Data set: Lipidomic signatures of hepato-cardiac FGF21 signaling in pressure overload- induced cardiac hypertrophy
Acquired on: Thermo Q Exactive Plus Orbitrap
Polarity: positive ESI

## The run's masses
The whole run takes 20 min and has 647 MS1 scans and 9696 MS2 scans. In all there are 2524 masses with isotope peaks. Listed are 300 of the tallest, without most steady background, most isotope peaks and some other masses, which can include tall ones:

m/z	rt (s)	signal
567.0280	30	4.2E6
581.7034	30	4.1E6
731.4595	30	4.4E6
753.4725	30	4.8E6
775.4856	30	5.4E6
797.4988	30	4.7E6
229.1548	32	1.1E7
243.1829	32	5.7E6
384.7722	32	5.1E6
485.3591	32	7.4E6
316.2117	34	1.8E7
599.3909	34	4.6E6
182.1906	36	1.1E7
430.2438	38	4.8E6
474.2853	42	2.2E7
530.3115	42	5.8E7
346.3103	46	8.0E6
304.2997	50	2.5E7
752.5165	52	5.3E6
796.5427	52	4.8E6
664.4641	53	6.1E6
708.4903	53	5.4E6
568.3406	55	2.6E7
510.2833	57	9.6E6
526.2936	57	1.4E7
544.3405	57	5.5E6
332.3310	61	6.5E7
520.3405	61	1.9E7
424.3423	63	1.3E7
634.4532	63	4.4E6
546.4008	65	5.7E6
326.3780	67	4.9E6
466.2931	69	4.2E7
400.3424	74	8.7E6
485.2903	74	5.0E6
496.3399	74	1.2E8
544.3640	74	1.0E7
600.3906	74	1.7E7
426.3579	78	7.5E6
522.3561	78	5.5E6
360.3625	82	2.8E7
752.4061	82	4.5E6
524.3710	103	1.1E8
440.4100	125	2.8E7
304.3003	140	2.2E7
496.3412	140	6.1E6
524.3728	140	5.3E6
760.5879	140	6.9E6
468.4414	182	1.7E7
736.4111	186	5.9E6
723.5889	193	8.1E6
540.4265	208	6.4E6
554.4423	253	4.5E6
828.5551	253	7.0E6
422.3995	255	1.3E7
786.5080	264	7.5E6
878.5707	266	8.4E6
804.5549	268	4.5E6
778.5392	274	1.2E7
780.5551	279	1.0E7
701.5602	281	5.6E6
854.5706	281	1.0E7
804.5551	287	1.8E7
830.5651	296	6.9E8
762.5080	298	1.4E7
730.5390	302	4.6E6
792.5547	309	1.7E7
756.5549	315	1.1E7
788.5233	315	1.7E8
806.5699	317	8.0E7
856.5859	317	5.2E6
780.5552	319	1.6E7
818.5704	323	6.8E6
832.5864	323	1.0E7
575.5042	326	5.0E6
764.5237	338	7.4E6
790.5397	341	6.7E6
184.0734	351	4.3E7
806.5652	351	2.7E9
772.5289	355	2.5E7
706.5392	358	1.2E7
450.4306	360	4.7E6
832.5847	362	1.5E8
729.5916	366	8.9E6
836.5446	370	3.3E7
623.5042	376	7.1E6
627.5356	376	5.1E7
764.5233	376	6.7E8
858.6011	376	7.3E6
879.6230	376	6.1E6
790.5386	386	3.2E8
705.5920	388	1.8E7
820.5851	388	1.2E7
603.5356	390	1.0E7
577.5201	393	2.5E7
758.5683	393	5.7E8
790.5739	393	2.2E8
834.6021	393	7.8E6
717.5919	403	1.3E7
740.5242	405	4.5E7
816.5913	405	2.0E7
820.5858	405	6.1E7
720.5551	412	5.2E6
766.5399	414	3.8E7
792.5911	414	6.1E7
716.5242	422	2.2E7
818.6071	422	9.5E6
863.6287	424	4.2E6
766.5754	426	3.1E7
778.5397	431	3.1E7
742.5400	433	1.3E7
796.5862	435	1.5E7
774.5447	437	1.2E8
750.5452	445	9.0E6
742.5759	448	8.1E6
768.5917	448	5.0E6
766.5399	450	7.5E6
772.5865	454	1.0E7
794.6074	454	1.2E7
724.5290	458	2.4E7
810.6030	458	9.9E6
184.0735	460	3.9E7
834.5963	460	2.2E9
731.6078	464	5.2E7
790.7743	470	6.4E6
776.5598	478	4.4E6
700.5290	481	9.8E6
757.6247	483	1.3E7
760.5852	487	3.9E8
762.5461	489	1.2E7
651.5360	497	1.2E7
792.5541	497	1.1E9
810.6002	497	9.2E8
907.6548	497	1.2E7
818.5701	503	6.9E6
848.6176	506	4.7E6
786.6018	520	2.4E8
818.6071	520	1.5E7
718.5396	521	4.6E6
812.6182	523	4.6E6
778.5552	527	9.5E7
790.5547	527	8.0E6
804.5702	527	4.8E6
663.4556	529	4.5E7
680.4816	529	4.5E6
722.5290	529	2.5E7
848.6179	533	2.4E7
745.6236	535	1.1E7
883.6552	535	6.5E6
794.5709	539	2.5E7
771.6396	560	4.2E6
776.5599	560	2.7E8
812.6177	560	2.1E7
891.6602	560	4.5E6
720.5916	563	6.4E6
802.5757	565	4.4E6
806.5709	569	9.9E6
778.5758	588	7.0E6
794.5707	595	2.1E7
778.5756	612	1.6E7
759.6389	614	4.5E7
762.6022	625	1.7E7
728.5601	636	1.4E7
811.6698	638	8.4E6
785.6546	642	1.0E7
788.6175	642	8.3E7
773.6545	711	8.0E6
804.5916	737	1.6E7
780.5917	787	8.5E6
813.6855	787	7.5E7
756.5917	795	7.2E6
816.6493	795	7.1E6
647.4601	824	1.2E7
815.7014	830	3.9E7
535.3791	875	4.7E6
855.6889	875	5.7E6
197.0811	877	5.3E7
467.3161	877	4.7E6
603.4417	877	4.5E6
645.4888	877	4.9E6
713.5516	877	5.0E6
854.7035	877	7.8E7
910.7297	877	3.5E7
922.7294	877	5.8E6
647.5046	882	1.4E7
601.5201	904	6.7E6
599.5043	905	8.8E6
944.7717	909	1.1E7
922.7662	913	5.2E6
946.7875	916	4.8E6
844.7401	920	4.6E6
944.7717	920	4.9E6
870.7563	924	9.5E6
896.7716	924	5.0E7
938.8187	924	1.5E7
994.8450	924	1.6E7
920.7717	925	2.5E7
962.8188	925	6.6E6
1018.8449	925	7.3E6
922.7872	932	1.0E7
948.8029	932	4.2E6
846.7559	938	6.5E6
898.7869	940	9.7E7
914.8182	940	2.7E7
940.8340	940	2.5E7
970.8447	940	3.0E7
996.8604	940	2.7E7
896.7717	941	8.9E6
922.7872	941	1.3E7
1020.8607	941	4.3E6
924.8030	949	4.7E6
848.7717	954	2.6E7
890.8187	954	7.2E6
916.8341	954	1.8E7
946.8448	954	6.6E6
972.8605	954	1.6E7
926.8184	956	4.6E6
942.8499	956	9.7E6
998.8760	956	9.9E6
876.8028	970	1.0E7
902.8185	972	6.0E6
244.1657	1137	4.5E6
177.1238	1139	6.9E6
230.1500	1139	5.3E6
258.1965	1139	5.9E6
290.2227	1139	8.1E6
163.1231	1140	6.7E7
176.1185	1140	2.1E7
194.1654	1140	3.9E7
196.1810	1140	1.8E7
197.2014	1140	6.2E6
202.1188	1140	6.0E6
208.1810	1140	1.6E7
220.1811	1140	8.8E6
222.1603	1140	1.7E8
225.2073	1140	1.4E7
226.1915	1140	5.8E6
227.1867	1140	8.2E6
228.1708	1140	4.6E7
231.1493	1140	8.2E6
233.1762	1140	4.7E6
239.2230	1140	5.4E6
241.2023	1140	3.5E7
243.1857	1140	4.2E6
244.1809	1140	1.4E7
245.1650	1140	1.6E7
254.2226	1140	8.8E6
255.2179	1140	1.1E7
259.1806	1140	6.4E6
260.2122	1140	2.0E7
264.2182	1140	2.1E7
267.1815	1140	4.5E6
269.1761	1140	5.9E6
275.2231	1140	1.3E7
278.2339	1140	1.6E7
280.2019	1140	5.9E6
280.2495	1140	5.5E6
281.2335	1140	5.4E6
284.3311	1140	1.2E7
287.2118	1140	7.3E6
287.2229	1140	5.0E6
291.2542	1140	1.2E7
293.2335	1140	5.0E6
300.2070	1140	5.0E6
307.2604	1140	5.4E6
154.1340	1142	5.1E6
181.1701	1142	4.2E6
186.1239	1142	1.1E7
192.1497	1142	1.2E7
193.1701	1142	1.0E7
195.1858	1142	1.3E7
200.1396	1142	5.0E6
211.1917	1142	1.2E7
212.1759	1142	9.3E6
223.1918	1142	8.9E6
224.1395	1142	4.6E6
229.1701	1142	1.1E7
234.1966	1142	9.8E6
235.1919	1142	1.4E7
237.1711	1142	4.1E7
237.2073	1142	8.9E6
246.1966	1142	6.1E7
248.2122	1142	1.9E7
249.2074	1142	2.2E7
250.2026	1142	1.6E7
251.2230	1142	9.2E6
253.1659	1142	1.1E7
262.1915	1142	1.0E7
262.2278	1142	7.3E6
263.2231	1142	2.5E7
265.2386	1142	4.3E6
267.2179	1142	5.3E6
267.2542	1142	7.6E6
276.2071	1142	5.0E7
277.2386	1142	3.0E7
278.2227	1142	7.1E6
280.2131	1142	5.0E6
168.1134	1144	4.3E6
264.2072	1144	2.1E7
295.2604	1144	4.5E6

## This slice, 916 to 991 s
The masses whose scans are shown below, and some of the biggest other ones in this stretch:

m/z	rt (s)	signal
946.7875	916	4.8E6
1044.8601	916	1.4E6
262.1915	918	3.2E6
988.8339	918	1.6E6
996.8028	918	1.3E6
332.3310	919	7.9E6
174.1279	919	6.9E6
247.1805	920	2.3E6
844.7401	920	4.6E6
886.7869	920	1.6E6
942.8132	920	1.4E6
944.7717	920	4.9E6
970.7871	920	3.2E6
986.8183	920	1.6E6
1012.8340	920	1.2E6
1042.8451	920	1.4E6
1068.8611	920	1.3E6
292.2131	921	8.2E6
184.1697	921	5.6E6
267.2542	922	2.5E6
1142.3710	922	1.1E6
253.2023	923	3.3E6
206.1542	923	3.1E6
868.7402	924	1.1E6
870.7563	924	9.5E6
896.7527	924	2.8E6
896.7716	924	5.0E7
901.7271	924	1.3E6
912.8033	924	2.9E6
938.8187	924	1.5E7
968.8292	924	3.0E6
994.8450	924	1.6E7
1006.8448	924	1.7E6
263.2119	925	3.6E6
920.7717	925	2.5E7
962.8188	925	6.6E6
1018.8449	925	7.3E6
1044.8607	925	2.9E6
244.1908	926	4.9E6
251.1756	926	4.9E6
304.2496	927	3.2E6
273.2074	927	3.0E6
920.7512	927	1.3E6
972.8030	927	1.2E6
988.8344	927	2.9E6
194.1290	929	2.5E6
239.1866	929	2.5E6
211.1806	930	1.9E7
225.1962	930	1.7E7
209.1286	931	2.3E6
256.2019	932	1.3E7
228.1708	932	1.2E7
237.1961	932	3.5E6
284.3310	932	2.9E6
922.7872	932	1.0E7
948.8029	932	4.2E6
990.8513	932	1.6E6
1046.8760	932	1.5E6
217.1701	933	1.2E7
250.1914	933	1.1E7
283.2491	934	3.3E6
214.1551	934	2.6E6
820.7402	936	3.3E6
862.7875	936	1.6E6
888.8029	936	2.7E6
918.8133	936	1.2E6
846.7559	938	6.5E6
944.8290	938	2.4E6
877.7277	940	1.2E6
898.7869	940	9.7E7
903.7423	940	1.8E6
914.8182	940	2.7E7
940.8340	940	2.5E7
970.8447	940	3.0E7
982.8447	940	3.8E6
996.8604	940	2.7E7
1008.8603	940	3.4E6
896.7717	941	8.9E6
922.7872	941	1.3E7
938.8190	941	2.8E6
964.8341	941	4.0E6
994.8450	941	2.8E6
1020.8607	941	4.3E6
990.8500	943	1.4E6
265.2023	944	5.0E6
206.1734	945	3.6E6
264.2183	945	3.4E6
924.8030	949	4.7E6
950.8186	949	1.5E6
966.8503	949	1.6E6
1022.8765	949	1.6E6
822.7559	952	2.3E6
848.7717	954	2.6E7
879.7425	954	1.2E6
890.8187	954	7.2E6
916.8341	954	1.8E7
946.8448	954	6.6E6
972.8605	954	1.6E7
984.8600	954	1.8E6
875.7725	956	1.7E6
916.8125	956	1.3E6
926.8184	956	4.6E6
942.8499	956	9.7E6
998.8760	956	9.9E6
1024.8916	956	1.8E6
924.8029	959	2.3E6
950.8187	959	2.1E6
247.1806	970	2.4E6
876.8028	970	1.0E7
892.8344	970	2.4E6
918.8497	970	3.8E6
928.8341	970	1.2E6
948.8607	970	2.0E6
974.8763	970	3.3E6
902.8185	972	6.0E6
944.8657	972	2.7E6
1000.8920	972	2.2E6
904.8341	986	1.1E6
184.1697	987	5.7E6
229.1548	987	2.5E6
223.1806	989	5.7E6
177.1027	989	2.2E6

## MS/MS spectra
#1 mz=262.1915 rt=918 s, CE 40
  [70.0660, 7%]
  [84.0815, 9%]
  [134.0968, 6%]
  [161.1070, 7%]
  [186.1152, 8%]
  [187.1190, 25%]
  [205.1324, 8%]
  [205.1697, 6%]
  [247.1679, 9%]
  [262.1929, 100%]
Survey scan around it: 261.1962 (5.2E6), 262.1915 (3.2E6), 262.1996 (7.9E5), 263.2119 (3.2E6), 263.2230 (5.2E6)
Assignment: Fragments with one fitting formula: 84.0815 C5H10N+, 70.0660 C4H8N+.

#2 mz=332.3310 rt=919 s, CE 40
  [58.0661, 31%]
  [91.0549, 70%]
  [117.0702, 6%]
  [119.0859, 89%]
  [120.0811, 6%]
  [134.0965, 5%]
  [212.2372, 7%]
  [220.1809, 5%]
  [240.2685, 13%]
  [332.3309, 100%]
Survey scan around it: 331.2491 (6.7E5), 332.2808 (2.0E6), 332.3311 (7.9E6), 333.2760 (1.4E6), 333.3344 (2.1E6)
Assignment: Ranked ion formulas (unconfirmed): C23H42N+, score 0.79. Assuming C23H42N+: assigned ions: 119.0859 C9H11+, 117.0702 C9H9+, 91.0549 C7H7+, 58.0661 C3H8N+.

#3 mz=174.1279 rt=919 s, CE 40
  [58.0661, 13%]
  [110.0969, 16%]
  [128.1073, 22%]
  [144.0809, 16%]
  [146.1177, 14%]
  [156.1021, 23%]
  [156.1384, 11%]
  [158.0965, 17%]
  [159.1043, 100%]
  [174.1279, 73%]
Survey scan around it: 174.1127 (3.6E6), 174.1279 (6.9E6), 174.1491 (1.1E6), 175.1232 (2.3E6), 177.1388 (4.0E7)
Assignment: Ion C12H16N+, likely [M+H]+ of C12H15N; structure open.
Possible structures for C12H15N [M+H]+ (probability):
0.10 2,3,3,5-tetramethylindole, CC1=Nc2ccc(C)cc2C1(C)C
0.90 other
Peak formulas, by exact mass:
174.1279 C12H16N+ precursor
159.1043 C11H13N+•
158.0965 C11H12N+ (CH4 lost)
144.0809 C10H10N+ (C2H6 lost)
110.0969 C7H12N+ (C5H4 lost)
58.0661 C3H8N+ (C9H8 lost)

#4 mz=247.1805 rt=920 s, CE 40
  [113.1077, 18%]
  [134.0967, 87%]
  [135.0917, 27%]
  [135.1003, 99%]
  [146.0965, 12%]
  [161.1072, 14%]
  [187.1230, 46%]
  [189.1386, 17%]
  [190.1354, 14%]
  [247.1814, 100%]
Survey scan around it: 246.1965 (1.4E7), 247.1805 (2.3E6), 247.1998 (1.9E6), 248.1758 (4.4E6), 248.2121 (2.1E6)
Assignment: Best ion formula, uncertain: C15H23N2O+. Another ion of the same compound would help confirm this. The spectrum may be mixed.
Peak formulas, by exact mass:
247.1814 C15H23N2O+ precursor
190.1354 C13H18O+•
187.1230 C12H15N2+ (C3H8O lost)
146.0965 C10H12N+ (C5H11NO lost)
113.1077 C6H13N2+ (C9H10O lost)

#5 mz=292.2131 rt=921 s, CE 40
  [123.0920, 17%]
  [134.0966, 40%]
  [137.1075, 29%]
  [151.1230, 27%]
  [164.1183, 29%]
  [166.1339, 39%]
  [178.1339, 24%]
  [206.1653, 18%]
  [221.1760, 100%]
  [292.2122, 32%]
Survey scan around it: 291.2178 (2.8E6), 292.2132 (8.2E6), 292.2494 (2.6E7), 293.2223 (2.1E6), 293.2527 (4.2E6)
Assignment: Fragments with one fitting formula: 137.1075 C8H13N2+, 123.0920 C7H11N2+. The spectrum may be mixed.

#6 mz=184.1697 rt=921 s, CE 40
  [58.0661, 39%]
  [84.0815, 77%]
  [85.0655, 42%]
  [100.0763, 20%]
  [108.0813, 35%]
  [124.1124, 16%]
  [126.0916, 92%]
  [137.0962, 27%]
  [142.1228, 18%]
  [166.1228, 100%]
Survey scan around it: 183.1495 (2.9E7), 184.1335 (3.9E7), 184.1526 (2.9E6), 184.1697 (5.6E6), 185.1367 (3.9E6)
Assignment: Best ion formula, uncertain: C11H22NO+. This spectrum alone may not be enough to confirm it. The spectrum may be mixed.
Peak formulas, by exact mass:
142.1228 C8H16NO+ (C3H6 lost)
126.0916 C7H12NO+ (C4H10 lost)
124.1124 C8H14N+ (C3H8O lost)
100.0763 C5H10NO+ (C6H12 lost)
85.0655 C5H9O+ (C6H13N lost)
84.0815 C5H10N+ (C6H12O lost)
58.0661 C3H8N+ (C8H14O lost)

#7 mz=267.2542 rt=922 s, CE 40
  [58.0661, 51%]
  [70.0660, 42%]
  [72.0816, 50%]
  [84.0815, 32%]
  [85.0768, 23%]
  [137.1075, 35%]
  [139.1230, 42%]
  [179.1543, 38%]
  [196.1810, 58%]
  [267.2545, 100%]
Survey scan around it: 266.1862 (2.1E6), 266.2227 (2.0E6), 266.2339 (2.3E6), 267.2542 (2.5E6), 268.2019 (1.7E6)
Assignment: Fragments with one fitting formula: 139.1230 C8H15N2+, 137.1075 C8H13N2+, 85.0768 C4H9N2+, 84.0815 C5H10N+, 72.0816 C4H10N+, 70.0660 C4H8N+, 58.0661 C3H8N+. The spectrum may be mixed.

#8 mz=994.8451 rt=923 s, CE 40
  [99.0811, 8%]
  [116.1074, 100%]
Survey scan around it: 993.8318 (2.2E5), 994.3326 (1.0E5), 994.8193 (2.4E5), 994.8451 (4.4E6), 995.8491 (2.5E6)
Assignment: Best ion formula, uncertain: C63H112NO7+. Another ion of the same compound would help confirm this.
Peak formulas, by exact mass:
116.1074 C6H14NO+
99.0811 C6H11O+

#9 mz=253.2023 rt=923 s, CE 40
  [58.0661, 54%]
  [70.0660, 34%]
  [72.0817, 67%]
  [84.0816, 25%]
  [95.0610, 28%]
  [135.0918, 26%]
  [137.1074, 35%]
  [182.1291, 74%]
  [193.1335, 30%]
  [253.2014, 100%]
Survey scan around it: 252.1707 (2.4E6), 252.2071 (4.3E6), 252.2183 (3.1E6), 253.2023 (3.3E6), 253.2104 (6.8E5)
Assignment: Ranked ion formulas (unconfirmed): C13H25N4O+, score 0.37. Fragments with one fitting formula: 137.1074 C8H13N2+, 95.0610 C5H7N2+, 84.0816 C5H10N+, 72.0817 C4H10N+, 70.0660 C4H8N+, 58.0661 C3H8N+. The spectrum may be mixed.

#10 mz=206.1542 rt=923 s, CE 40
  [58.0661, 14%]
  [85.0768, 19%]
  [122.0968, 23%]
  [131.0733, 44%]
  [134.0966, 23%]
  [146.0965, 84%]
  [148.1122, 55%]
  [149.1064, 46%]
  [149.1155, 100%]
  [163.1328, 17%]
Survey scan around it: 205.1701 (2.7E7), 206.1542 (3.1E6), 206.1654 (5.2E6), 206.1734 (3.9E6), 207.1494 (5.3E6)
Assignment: Ion C13H20NO+, likely [M+H]+ of C13H19NO; structure open. The spectrum may be mixed.
Possible structures for C13H19NO [M+H]+ (probability):
0.41 CC(=O)CC(C)NCCc1ccccc1
0.59 other
Peak formulas, by exact mass:
148.1122 C10H14N+ (C3H6O lost)
146.0965 C10H12N+ (C3H8O lost)
131.0733 C9H9N+•
58.0661 C3H8N+ (C10H12O lost)

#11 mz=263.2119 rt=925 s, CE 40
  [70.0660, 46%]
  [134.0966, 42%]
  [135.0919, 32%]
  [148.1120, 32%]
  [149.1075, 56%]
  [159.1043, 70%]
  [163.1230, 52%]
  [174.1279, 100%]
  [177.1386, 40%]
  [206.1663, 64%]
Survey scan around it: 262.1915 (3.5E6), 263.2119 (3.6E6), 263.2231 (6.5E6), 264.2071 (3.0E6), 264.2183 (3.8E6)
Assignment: Fragments with one fitting formula: 174.1279 C12H16N+, 149.1075 C9H13N2+, 70.0660 C4H8N+. The spectrum may be mixed.

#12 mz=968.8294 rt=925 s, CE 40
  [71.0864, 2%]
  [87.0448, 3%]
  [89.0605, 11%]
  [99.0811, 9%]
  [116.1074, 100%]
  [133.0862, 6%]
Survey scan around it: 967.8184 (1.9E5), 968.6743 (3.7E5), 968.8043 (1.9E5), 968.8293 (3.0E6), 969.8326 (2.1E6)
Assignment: Fragments with one fitting formula: 116.1074 C6H14NO+, 99.0811 C6H11O+, 89.0605 C4H9O2+.

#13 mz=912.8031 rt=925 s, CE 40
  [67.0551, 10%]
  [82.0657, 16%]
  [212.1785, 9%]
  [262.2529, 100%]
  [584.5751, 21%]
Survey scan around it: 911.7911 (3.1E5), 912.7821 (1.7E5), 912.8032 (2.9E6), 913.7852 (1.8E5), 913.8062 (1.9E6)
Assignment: Best ion formula, uncertain: C58H106NO6+.

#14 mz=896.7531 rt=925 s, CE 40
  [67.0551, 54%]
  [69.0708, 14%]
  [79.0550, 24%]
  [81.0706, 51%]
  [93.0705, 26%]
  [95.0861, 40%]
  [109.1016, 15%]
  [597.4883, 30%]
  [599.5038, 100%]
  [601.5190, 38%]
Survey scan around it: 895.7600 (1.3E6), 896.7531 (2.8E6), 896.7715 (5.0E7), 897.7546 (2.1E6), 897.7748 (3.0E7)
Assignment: Fragments with one fitting formula: 109.1016 C8H13+, 95.0861 C7H11+, 93.0705 C7H9+, 81.0706 C6H9+, 79.0550 C6H7+, 69.0708 C5H9+, 67.0551 C5H7+. The spectrum may be mixed.

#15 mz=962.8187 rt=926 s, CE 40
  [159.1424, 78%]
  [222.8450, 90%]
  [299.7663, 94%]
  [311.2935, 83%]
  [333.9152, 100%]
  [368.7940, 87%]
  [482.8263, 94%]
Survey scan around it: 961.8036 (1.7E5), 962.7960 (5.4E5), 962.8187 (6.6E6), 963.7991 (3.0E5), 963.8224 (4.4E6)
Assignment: Best ion formula, uncertain: C62H108NO6+. Much of the strong signal is not assigned to this ion.

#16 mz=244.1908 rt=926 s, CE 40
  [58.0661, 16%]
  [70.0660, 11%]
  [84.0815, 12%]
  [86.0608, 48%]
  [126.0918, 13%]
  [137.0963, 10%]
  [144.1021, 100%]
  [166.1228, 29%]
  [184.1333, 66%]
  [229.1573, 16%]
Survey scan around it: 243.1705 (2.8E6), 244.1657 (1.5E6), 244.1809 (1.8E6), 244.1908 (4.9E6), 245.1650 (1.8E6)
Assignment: Fragments with one fitting formula: 126.0918 C7H12NO+, 86.0608 C4H8NO+, 84.0815 C5H10N+, 70.0660 C4H8N+, 58.0661 C3H8N+.

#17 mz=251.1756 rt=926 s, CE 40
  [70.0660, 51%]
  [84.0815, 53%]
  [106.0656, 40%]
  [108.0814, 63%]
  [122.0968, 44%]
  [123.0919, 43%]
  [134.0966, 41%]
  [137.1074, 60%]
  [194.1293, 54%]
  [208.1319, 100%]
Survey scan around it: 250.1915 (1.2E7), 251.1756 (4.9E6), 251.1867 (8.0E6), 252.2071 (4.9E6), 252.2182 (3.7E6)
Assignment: Best ion formula, uncertain: C14H23N2O2+. This spectrum alone may not be enough to confirm it. The spectrum may be mixed.
Peak formulas, by exact mass:
137.1074 C8H13N2+ (C6H10O2 lost)
123.0919 C7H11N2+ (C7H12O2 lost)
108.0814 C7H10N+ (C7H13NO2 lost)
106.0656 C7H8N+ (C7H15NO2 lost)
84.0815 C5H10N+ (C9H13NO2 lost)
70.0660 C4H8N+ (C10H15NO2 lost)

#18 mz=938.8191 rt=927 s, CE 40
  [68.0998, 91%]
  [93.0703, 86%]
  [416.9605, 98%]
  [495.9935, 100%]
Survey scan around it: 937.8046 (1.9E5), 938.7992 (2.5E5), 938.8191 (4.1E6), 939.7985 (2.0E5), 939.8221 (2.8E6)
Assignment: Best ion formula, uncertain: C60H108NO6+. Much of the strong signal is not assigned to this ion.

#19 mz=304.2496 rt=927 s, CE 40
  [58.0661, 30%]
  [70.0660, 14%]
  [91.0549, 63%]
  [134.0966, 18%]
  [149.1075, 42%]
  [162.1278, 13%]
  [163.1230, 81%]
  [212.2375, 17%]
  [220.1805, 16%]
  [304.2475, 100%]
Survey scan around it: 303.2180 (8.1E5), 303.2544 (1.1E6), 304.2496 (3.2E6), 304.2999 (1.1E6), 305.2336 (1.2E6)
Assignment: Fragments with one fitting formula: 149.1075 C9H13N2+, 91.0549 C7H7+, 70.0660 C4H8N+, 58.0661 C3H8N+.

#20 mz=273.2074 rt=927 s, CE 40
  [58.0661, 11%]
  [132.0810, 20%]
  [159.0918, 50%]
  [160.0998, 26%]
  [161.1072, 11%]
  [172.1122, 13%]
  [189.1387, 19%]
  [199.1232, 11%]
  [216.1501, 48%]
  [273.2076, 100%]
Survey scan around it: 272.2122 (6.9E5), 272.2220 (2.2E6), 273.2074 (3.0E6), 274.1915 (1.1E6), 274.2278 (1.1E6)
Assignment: Fragments with one fitting formula: 159.0918 C10H11N2+, 132.0810 C9H10N+, 58.0661 C3H8N+.

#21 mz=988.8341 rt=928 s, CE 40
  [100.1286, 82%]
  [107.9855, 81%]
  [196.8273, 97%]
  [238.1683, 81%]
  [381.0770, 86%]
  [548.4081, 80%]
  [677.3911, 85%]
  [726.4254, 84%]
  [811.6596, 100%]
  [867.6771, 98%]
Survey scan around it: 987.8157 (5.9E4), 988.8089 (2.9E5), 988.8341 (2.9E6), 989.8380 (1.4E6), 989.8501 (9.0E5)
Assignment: Best ion formula, uncertain: C64H110NO6+. This scan alone may not settle the call. Much of the strong signal is not assigned to this ion.

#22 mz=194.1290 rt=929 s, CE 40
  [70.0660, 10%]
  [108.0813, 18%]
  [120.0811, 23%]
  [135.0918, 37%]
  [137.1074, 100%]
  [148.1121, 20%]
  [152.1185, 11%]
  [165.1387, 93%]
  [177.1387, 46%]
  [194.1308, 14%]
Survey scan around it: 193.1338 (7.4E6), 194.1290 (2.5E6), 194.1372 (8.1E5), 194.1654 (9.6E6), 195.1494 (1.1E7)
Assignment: Best ion formula, uncertain: C10H16N3O+. The spectrum may be mixed.
Possible structures for C10H15N3O [M+H]+ (probability):
0.26 Sabcomeline, CON=C(C#N)C1CN2CCC1CC2
0.74 other
Peak formulas, by exact mass:
194.1308 C10H16N3O+ precursor
152.1185 C8H14N3+ (C2H2O lost)
137.1074 C8H13N2+ (C2H3NO lost)
108.0813 C7H10N+ (C3H6N2O lost)
70.0660 C4H8N+ (C6H8N2O lost)

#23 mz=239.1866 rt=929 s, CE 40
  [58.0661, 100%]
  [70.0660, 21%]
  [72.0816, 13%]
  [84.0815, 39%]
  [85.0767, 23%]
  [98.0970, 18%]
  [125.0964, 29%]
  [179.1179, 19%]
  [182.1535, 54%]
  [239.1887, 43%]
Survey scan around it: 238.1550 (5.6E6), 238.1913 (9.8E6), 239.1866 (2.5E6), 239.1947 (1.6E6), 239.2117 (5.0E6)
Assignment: Ranked ion formulas (unconfirmed): C12H23N4O+, score 0.25. Fragments with one fitting formula: 98.0970 C6H12N+, 85.0767 C4H9N2+, 84.0815 C5H10N+, 72.0816 C4H10N+, 70.0660 C4H8N+, 58.0661 C3H8N+. The spectrum may be mixed.

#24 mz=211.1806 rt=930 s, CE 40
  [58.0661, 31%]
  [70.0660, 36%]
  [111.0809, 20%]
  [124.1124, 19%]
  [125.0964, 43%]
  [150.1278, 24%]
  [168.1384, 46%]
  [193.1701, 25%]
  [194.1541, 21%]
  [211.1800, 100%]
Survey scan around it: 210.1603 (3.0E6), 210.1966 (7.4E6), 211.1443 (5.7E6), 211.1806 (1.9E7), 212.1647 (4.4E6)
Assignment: Precursor loses NH3 to 194.1541, H2O to 193.1701. Fragments with one fitting formula: 150.1278 C10H16N+, 124.1124 C8H14N+, 111.0809 C7H11O+, 70.0660 C4H8N+, 58.0661 C3H8N+.

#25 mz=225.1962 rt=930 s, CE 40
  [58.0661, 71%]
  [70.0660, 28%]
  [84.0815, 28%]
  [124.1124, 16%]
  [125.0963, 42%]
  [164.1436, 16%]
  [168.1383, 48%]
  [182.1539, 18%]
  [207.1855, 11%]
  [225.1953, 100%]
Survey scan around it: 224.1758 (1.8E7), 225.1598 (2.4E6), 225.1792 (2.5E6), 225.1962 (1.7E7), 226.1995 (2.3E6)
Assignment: Precursor loses H2O to 207.1855. Fragments with one fitting formula: 164.1436 C11H18N+, 124.1124 C8H14N+, 84.0815 C5H10N+, 70.0660 C4H8N+, 58.0661 C3H8N+.

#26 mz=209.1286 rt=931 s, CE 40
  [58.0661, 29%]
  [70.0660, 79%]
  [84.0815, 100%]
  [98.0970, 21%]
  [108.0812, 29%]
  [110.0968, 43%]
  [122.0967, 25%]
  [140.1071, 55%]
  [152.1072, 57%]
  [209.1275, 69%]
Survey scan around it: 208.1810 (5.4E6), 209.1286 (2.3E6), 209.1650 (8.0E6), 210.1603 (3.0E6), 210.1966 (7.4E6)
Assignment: Best ion formula, uncertain: C11H17N2O2+. Another ion of the same compound would help confirm this. The spectrum may be mixed.
Peak formulas, by exact mass:
209.1275 C11H17N2O2+ precursor
152.1072 C9H14NO+ (C2H3NO lost)
140.1071 C8H14NO+ (C3H3NO lost)
110.0968 C7H12N+ (C4H5NO2 lost)
108.0812 C7H10N+ (C4H7NO2 lost)
98.0970 C6H12N+ (C5H5NO2 lost)
84.0815 C5H10N+ (C6H7NO2 lost)
70.0660 C4H8N+ (C7H9NO2 lost)
58.0661 C3H8N+ (C8H9NO2 lost)

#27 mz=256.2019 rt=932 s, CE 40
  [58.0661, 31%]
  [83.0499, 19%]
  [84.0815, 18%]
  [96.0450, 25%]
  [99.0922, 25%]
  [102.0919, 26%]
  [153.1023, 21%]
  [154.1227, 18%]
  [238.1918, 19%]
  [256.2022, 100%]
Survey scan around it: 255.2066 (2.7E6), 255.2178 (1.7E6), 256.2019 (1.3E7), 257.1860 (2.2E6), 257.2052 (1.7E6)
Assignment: Ranked ion formulas (unconfirmed): C13H26N3O2+, score 0.88. Top candidate: [M+H]+ of C13H25N3O2. Assuming C13H26N3O2+: assigned product ions: 238.1918 C13H24N3O+, 154.1227 C9H16NO+, 153.1023 C8H13N2O+, 102.0919 C5H12NO+, 99.0922 C5H11N2+, 96.0450 C5H6NO+, 84.0815 C5H10N+, 83.0499 C5H7O+, 58.0661 C3H8N+. Precursor loses H2O to 238.1918.

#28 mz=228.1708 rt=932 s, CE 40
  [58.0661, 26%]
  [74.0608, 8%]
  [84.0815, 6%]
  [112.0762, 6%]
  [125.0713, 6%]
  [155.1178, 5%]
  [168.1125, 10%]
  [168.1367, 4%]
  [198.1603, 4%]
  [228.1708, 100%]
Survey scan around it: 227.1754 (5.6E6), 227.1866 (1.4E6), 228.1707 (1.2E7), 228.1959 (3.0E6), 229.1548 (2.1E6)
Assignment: Best ion formula, uncertain: C11H22N3O2+. Another ion of the same compound would help confirm this.
Peak formulas, by exact mass:
228.1708 C11H22N3O2+ precursor
198.1603 C10H20N3O+ (CH2O lost)
155.1178 C8H15N2O+ (C3H7NO lost)
125.0713 C6H9N2O+ (C5H13NO lost)
112.0762 C6H10NO+ (C5H12N2O lost)
84.0815 C5H10N+ (C6H12N2O2 lost)
74.0608 C3H8NO+ (C8H14N2O lost)
58.0661 C3H8N+ (C8H14N2O2 lost)

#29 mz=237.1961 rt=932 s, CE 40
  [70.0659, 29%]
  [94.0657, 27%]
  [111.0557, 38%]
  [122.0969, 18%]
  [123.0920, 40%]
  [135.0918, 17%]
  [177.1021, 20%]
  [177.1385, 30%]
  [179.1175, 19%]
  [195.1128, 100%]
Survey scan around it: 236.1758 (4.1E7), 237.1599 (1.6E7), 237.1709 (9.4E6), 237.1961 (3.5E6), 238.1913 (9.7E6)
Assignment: Best ion formula, uncertain: C14H25N2O+. Another ion of the same compound would help confirm this. The spectrum may be mixed.
Peak formulas, by exact mass:
123.0920 C7H11N2+ (C7H14O lost)
111.0557 C5H7N2O+ (C9H18 lost)
94.0657 C6H8N+ (C8H17NO lost)
70.0659 C4H8N+ (C10H17NO lost)

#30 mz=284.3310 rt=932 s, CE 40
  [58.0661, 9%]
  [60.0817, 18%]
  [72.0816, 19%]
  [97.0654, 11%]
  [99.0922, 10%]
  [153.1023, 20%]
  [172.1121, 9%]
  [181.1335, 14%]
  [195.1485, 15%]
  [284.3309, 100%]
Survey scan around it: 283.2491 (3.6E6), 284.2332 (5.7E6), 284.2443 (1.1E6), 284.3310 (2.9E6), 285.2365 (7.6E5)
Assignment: Fragments with one fitting formula: 72.0816 C4H10N+, 60.0817 C3H10N+, 58.0661 C3H8N+. The spectrum may be mixed.

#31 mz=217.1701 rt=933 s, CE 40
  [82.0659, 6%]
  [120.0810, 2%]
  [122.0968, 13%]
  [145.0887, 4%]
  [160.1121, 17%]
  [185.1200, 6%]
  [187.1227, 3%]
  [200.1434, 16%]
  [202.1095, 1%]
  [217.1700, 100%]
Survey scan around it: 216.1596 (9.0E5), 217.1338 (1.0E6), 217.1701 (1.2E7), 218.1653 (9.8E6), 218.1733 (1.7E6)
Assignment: Ion C14H21N2+, likely [M+H]+ of C14H20N2; structure open.
Peak formulas, by exact mass:
217.1700 C14H21N2+ precursor
185.1200 C13H15N+•
160.1121 C11H14N+ (C3H7N lost)
145.0887 C10H11N+•
82.0659 C5H8N+ (C9H13N lost)

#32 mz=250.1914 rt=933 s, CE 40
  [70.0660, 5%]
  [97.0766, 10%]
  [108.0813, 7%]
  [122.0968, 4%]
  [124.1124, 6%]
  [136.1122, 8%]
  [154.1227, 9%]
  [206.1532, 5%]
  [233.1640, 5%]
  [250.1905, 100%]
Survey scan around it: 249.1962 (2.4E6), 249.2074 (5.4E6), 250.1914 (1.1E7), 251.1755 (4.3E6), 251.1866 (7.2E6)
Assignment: Fragments with one fitting formula: 136.1122 C9H14N+, 124.1124 C8H14N+, 108.0813 C7H10N+, 97.0766 C5H9N2+, 70.0660 C4H8N+.

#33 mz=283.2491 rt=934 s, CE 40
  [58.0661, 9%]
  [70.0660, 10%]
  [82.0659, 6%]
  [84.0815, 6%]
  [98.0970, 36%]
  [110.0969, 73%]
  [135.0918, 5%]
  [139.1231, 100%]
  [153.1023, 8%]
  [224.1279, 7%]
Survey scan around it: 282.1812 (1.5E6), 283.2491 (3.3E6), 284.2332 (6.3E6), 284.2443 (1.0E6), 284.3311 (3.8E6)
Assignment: Ranked ion formulas (unconfirmed): C15H31N4O+, score 0.32. Fragments with one fitting formula: 139.1231 C8H15N2+, 110.0969 C7H12N+, 98.0970 C6H12N+, 84.0815 C5H10N+, 82.0659 C5H8N+, 70.0660 C4H8N+, 58.0661 C3H8N+. The spectrum may be mixed.

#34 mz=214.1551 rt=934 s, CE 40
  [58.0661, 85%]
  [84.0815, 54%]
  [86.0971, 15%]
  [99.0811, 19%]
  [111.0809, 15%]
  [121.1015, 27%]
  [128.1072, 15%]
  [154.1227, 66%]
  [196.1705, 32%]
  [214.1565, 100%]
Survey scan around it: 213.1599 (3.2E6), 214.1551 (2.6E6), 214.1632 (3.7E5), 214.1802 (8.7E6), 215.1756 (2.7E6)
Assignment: Best ion formula, uncertain: C10H20N3O2+. The spectrum may be mixed.
Peak formulas, by exact mass:
214.1565 C10H20N3O2+ precursor
154.1227 C9H16NO+ (CH4N2O lost)
128.1072 C7H14NO+ (C3H6N2O lost)
121.1015 C9H13+ (CH7N3O2 lost)
111.0809 C7H11O+ (C3H9N3O lost)
99.0811 C6H11O+ (C4H9N3O lost)
86.0971 C5H12N+ (C5H8N2O2 lost)
84.0815 C5H10N+ (C5H10N2O2 lost)
58.0661 C3H8N+ (C7H12N2O2 lost)

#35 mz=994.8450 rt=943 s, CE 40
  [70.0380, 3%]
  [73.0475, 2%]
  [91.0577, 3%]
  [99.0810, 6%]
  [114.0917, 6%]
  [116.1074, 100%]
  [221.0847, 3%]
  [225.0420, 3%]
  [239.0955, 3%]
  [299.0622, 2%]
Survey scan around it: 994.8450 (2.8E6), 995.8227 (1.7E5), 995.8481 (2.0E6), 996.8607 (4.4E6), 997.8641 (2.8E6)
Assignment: Fragments with one fitting formula: 116.1074 C6H14NO+, 99.0810 C6H11O+.

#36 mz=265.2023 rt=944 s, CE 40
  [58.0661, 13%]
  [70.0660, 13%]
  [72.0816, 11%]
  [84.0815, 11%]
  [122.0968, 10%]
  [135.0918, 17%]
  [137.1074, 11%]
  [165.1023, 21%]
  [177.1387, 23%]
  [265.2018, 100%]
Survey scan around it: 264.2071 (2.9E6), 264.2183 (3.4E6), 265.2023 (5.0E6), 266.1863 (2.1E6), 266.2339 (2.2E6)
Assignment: Fragments with one fitting formula: 137.1074 C8H13N2+, 84.0815 C5H10N+, 72.0816 C4H10N+, 70.0660 C4H8N+, 58.0661 C3H8N+. The spectrum may be mixed.

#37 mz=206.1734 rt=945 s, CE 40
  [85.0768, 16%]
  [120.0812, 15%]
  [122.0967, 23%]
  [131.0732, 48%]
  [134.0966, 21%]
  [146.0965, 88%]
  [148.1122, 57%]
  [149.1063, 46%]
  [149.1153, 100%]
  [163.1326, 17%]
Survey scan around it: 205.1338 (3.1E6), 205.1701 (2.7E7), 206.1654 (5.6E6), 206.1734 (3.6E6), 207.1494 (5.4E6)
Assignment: No confident match or formula. The spectrum may be mixed.

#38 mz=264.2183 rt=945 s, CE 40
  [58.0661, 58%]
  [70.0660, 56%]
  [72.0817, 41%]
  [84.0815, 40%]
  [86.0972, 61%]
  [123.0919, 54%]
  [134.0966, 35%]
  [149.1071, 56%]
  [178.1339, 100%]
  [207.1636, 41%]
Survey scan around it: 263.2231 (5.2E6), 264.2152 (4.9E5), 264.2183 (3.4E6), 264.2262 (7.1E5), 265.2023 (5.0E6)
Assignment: Fragments with one fitting formula: 123.0919 C7H11N2+, 86.0972 C5H12N+, 72.0817 C4H10N+, 58.0661 C3H8N+. The spectrum may be mixed.

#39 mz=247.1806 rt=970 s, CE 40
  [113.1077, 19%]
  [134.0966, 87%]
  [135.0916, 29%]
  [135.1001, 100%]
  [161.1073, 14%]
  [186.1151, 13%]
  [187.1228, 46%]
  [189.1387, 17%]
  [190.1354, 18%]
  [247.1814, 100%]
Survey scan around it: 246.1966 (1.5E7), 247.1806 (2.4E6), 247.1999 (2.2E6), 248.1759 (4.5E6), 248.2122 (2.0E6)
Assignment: Best ion formula, uncertain: C15H23N2O+. Another ion of the same compound would help confirm this. The spectrum may be mixed.
Peak formulas, by exact mass:
247.1814 C15H23N2O+ precursor
190.1354 C13H18O+•
189.1387 C12H17N2+ (C3H6O lost)
161.1073 C10H13N2+ (C5H10O lost)
113.1077 C6H13N2+ (C9H10O lost)

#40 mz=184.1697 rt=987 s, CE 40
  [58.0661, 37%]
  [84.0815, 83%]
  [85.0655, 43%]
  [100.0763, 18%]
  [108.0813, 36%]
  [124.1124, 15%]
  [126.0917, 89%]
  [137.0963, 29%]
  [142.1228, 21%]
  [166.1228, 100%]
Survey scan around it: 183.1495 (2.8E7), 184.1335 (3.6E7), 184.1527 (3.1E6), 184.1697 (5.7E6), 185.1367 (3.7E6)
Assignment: Best ion formula, uncertain: C11H22NO+. This spectrum alone may not be enough to confirm it. The spectrum may be mixed.
Peak formulas, by exact mass:
142.1228 C8H16NO+ (C3H6 lost)
126.0917 C7H12NO+ (C4H10 lost)
124.1124 C8H14N+ (C3H8O lost)
100.0763 C5H10NO+ (C6H12 lost)
85.0655 C5H9O+ (C6H13N lost)
84.0815 C5H10N+ (C6H12O lost)
58.0661 C3H8N+ (C8H14O lost)

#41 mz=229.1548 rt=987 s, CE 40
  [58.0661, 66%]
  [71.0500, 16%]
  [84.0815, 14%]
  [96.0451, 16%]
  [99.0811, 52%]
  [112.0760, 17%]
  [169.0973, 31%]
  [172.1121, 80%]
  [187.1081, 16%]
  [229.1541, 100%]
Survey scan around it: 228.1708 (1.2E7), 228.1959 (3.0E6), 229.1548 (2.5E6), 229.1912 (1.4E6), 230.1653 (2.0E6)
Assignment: Fragments with one fitting formula: 112.0760 C6H10NO+, 99.0811 C6H11O+, 96.0451 C5H6NO+, 84.0815 C5H10N+, 71.0500 C4H7O+, 58.0661 C3H8N+. The spectrum may be mixed.

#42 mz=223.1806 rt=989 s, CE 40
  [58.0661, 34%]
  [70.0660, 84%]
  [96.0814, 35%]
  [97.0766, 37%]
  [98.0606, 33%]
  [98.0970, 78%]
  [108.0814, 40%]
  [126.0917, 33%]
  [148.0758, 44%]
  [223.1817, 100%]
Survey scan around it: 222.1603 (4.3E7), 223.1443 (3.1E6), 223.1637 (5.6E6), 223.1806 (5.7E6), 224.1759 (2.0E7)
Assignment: Best ion formula, uncertain: C13H23N2O+. Another ion of the same compound would help confirm this. The spectrum may be mixed.
Peak formulas, by exact mass:
223.1817 C13H23N2O+ precursor
126.0917 C7H12NO+ (C6H11N lost)
108.0814 C7H10N+ (C6H13NO lost)
98.0970 C6H12N+ (C7H11NO lost)
98.0606 C5H8NO+ (C8H15N lost)
97.0766 C5H9N2+ (C8H14O lost)
96.0814 C6H10N+ (C7H13NO lost)
70.0660 C4H8N+ (C9H15NO lost)
58.0661 C3H8N+ (C10H15NO lost)

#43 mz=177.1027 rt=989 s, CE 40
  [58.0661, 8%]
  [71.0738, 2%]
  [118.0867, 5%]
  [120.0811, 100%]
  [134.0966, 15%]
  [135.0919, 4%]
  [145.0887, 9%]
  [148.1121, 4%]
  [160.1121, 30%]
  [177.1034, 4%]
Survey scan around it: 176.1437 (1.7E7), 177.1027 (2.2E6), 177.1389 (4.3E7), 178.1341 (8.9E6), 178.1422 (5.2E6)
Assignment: Fragments with one fitting formula: 58.0661 C3H8N+. The spectrum may be mixed.

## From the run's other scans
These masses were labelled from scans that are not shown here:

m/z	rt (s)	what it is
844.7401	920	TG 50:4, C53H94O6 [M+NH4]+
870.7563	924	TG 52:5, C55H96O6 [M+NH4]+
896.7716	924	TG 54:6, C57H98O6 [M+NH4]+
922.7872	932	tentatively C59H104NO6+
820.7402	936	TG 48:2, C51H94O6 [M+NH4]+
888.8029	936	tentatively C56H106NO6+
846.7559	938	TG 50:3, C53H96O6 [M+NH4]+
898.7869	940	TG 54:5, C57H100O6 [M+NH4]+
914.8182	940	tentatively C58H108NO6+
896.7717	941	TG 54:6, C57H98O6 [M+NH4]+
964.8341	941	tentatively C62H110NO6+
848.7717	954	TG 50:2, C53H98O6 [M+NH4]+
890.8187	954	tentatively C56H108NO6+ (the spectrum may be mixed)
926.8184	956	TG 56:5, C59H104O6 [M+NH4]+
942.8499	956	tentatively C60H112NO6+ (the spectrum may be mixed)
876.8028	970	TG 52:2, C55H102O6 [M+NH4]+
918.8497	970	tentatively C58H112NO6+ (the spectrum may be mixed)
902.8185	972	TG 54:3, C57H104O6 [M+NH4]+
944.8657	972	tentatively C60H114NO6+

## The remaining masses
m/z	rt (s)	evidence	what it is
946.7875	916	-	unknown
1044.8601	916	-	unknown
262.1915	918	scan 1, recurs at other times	unknown (perhaps background, or a peak's tail)
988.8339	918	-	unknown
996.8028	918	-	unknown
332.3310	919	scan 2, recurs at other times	unknown (perhaps background, or a peak's tail)
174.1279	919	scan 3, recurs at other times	probably C12H15N [M+H]+ (perhaps background, or a peak's tail)
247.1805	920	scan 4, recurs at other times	tentatively C15H23N2O+ (the spectrum may be mixed) (perhaps background, or a peak's tail)
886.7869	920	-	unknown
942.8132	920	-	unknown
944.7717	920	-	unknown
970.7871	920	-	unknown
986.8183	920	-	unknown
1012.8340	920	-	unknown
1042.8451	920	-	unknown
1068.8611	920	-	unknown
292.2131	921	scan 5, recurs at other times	unknown (perhaps background, or a peak's tail)
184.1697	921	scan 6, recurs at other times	tentatively C11H22NO+ (the spectrum may be mixed) (perhaps background, or a peak's tail)
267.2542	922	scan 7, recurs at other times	unknown (perhaps background, or a peak's tail)
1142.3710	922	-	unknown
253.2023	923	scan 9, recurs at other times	unknown (perhaps background, or a peak's tail)
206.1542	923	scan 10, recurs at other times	probably C13H19NO [M+H]+ (the spectrum may be mixed) (perhaps background, or a peak's tail)
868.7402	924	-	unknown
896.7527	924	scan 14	unknown
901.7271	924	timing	probably [M+Na]+ of the molecule that gives 896.7716 (TG 54:6)
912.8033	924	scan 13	tentatively C58H106NO6+
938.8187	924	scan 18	tentatively C60H108NO6+ (the spectrum may be mixed)
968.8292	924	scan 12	unknown
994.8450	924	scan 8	tentatively C63H112NO7+
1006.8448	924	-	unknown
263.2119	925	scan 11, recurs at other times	unknown (perhaps background, or a peak's tail)
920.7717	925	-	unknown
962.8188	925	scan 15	tentatively C62H108NO6+ (the spectrum may be mixed)
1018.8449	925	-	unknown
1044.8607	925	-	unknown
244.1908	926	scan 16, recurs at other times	unknown (perhaps background, or a peak's tail)
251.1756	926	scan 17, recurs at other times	tentatively C14H23N2O2+ (the spectrum may be mixed) (perhaps background, or a peak's tail)
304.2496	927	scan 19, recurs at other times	unknown (perhaps background, or a peak's tail)
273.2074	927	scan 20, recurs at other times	unknown (perhaps background, or a peak's tail)
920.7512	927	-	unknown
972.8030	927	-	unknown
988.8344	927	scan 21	tentatively C64H110NO6+ (the spectrum may be mixed)
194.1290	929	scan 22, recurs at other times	tentatively C10H16N3O+ (the spectrum may be mixed) (perhaps background, or a peak's tail)
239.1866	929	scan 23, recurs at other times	unknown (perhaps background, or a peak's tail)
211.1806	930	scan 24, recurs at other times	unknown (perhaps background, or a peak's tail)
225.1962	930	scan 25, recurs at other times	unknown (perhaps background, or a peak's tail)
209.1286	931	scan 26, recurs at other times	tentatively C11H17N2O2+ (the spectrum may be mixed) (perhaps background, or a peak's tail)
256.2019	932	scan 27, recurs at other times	unknown (perhaps background, or a peak's tail)
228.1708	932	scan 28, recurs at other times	tentatively C11H22N3O2+ (perhaps background, or a peak's tail)
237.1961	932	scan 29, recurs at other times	tentatively C14H25N2O+ (the spectrum may be mixed) (perhaps background, or a peak's tail)
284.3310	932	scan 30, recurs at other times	unknown (perhaps background, or a peak's tail)
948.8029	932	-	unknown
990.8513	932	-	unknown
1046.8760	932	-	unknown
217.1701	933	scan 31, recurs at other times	probably C14H20N2 [M+H]+ (perhaps background, or a peak's tail)
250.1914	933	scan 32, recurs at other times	unknown (perhaps background, or a peak's tail)
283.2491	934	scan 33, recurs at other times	unknown (perhaps background, or a peak's tail)
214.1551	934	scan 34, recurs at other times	tentatively C10H20N3O2+ (the spectrum may be mixed) (perhaps background, or a peak's tail)
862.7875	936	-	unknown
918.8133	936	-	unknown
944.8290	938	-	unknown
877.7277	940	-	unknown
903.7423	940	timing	probably [M+Na]+ of the molecule that gives 898.7869 (TG 54:5)
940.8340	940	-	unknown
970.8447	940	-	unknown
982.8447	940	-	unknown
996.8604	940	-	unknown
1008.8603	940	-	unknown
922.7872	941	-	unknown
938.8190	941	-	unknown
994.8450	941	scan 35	unknown
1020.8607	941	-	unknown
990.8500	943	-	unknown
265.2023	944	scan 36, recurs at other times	unknown (perhaps background, or a peak's tail)
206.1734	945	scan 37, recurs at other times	unknown (perhaps background, or a peak's tail)
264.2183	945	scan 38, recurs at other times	unknown (perhaps background, or a peak's tail)
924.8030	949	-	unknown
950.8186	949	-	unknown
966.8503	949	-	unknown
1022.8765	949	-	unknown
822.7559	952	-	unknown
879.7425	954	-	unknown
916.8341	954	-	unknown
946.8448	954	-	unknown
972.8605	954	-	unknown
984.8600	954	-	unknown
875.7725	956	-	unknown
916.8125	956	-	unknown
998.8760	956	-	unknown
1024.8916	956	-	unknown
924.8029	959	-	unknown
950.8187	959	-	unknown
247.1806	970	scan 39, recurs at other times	tentatively C15H23N2O+ (the spectrum may be mixed) (perhaps background, or a peak's tail)
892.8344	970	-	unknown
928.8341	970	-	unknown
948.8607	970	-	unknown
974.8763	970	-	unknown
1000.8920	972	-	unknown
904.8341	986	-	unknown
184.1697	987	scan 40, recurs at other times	tentatively C11H22NO+ (the spectrum may be mixed) (perhaps background, or a peak's tail)
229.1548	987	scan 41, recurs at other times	unknown (perhaps background, or a peak's tail)
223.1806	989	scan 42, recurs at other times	tentatively C13H23N2O+ (the spectrum may be mixed) (perhaps background, or a peak's tail)
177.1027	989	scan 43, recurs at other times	unknown (perhaps background, or a peak's tail)

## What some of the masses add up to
- At 924 s, 2 masses probably come from one molecule, TG 54:6 (C57H98O6): 896.7716 [M+NH4]+ and 901.7271 [M+Na]+.
- At 940 s, 2 masses probably come from one molecule, TG 54:5 (C57H100O6): 898.7869 [M+NH4]+ and 903.7423 [M+Na]+.